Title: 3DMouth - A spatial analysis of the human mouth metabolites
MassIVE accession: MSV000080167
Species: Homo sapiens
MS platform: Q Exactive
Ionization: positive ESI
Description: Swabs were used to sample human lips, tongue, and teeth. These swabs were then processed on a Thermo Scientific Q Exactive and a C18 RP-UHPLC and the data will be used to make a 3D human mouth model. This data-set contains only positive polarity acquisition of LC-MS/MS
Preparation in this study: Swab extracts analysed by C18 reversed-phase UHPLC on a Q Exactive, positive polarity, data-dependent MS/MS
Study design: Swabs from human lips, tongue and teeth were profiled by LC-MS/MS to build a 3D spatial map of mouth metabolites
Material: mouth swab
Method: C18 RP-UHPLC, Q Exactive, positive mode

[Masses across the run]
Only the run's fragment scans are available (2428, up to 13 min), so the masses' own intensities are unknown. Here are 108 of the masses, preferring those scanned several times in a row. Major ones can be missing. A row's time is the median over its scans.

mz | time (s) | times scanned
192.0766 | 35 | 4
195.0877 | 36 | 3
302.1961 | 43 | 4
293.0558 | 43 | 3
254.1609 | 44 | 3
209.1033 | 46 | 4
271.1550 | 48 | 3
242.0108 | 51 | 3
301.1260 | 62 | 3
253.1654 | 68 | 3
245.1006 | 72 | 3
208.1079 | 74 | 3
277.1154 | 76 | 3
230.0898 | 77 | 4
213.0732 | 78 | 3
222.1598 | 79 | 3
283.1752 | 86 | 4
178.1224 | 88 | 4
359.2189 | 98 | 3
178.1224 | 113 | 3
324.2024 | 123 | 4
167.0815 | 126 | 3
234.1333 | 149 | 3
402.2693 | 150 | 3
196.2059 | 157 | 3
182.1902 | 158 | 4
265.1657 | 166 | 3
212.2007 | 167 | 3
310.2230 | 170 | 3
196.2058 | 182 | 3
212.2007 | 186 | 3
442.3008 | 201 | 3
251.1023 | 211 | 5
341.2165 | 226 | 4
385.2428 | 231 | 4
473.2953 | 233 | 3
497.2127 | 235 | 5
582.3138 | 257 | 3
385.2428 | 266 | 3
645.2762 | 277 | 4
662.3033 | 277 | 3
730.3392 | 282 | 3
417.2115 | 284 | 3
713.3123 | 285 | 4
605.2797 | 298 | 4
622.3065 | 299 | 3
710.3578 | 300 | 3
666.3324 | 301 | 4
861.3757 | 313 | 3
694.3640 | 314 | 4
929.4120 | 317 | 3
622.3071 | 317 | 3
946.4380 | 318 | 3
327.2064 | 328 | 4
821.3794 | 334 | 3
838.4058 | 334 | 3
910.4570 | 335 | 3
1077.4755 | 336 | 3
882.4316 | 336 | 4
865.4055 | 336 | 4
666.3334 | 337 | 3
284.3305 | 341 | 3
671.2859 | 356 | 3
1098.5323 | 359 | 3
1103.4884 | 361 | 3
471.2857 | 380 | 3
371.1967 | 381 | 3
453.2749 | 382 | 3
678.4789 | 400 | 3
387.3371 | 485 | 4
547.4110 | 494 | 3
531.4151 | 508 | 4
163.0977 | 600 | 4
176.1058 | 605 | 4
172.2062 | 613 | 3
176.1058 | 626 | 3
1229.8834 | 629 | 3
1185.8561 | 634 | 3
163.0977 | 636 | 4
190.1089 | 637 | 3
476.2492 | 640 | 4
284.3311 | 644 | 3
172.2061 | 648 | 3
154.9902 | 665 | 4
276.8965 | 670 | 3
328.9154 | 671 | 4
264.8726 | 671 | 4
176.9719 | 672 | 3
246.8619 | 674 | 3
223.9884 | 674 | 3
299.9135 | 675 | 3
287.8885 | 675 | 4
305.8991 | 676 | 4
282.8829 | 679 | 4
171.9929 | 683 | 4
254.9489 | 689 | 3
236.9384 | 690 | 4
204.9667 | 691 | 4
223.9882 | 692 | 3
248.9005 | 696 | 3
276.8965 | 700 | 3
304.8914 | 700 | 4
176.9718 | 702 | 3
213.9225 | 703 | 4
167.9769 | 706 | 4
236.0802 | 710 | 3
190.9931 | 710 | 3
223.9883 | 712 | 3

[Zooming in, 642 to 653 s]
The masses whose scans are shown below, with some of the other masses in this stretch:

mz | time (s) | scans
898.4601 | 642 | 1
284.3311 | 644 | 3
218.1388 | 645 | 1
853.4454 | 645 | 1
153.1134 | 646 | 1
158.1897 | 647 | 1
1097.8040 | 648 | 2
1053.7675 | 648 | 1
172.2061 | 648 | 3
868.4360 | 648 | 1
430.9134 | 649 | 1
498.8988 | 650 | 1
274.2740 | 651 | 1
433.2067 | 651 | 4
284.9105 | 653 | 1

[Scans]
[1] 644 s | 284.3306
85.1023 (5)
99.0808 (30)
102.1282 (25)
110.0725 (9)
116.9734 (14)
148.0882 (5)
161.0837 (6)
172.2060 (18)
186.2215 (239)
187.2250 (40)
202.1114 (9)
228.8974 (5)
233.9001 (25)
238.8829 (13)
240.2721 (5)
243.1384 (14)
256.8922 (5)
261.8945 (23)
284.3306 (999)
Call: Tentative composition C19H42N+. A better scan would help confirm this.
Peaks: m/z 102.1282 C6H16N+; m/z 172.2060 C11H26N+; m/z 186.2215 C12H28N+; m/z 284.3306 precursor

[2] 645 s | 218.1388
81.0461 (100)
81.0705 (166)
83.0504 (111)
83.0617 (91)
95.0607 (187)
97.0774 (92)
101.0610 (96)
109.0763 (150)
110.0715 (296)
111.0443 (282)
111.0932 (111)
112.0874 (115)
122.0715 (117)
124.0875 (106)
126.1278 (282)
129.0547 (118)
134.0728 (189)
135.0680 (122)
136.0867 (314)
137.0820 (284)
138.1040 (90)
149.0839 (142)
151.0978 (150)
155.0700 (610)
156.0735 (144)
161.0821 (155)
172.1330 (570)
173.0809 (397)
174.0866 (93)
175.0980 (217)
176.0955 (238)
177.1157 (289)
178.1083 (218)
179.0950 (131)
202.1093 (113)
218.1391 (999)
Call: Tentative composition C10H20NO4+.
Peaks: m/z 81.0705 C6H9+; m/z 83.0504 C5H7O+; m/z 101.0610 C5H9O2+; m/z 111.0443 C6H7O2+; m/z 126.1278 C8H16N+; m/z 129.0547 C6H9O3+; m/z 137.0820 C5H13O4+; m/z 151.0978 C6H15O4+; m/z 161.0821 C7H13O4+; m/z 172.1330 C9H18NO2+; m/z 175.0980 C8H15O4+; m/z 178.1083 C7H16NO4+; m/z 202.1093 C9H16NO4+; m/z 218.1391 precursor

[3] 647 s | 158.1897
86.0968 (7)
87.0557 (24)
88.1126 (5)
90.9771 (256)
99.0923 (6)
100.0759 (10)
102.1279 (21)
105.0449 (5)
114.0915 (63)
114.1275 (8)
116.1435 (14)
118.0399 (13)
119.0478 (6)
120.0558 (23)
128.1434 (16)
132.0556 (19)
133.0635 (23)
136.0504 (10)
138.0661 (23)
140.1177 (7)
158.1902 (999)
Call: Reads as inorganic or metal-containing ion. A better scan would help confirm this.

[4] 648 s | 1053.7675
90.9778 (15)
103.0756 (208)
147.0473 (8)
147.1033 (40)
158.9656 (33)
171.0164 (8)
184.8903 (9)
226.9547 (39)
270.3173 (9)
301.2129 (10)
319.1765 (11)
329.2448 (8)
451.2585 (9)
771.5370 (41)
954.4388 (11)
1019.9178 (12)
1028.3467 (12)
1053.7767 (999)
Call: Tentative composition C58H110NaO14+. Another ion of the same compound would help confirm this.
Peaks: m/z 90.9778 C3NaO2+; m/z 103.0756 C5H11O2+; m/z 147.1033 C7H15O3+; m/z 301.2129 C18H30NaO2+; m/z 1053.7767 precursor

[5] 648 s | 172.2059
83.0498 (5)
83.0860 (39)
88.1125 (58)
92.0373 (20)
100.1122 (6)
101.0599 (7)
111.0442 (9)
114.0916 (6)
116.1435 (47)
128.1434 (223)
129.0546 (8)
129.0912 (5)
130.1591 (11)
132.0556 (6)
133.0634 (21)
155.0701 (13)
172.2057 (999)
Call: Ion C11H26N+, likely [M+H]+ of C11H25N; structure open.
Peaks: m/z 83.0860 C6H11+; m/z 88.1125 C5H14N+; m/z 116.1435 C7H18N+; m/z 128.1434 C8H18N+; m/z 130.1591 C8H20N+; m/z 172.2057 precursor

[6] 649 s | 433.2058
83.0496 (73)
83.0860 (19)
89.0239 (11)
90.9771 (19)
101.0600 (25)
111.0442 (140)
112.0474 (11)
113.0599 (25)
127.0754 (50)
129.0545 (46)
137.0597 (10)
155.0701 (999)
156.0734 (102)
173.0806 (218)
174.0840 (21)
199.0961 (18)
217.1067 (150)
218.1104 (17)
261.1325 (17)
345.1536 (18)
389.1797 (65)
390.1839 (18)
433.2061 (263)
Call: [M+H]+ of C20H32O10; best candidate, uncertain: 1,4,7,14,17,20-hexaoxacyclohexacosane-8,13,21,26-tetrone, O=C1CCCCC(=O)OCCOCCOC(=O)CCCCC(=O)OCCOCCO1. Likely class: Carboxylic acids and derivatives.
Peaks: m/z 83.0496 C5H7O+; m/z 111.0442 C6H7O2+; m/z 127.0754 C7H11O2+; m/z 129.0545 C6H9O3+; m/z 217.1067 C10H17O5+; m/z 389.1797 C18H29O9+; m/z 433.2061 precursor
Candidates for C20H32O10 [M+H]+, with the chance of each: 1,4,7,14,17,20-hexaoxacyclohexacosane-8,13,21,26-tetrone, O=C1CCCCC(=O)OCCOCCOC(=O)CCCCC(=O)OCCOCCO1 (0.67); not listed (0.33)

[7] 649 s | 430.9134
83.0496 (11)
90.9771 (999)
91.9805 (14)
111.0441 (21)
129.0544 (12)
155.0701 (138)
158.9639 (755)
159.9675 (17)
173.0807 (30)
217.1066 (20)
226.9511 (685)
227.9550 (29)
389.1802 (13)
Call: Reads as salt cluster ion.

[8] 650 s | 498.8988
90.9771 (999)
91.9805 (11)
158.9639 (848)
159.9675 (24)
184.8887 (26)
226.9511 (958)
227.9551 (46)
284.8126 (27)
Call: Reads as salt cluster ion.

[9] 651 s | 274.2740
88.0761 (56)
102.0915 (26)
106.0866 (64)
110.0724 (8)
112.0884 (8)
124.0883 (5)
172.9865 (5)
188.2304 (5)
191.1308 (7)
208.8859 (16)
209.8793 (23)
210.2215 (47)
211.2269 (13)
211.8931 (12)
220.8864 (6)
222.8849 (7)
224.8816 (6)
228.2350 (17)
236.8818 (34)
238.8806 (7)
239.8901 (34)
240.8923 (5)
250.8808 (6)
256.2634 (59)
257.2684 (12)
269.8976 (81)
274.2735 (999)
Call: The ion is C16H36NO2+.
Peaks: m/z 210.2215 C14H28N+; m/z 228.2350 C14H30NO+; m/z 256.2634 C16H34NO+; m/z 274.2735 precursor

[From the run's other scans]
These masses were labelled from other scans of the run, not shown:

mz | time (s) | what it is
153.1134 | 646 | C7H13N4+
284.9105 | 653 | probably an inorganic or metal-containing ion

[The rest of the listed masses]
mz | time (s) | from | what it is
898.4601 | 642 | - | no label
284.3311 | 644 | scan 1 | tentatively C19H42N+
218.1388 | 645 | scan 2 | tentatively C10H20NO4+
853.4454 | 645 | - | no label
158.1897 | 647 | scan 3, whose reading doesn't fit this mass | no label
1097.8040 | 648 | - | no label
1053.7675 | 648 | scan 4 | tentatively C58H110NaO14+
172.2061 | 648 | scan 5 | probably C11H25N [M+H]+
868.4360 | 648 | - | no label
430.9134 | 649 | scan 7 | probably a salt cluster ion
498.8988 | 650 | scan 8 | probably a salt cluster ion
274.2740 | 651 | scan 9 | C16H36NO2+
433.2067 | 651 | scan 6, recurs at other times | tentatively 1,4,7,14,17,20-hexaoxacyclohexacosane-8,13,21,26-tetrone, C20H32O10 [M+H]+, usually a lab contaminant (perhaps background, or a peak's tail)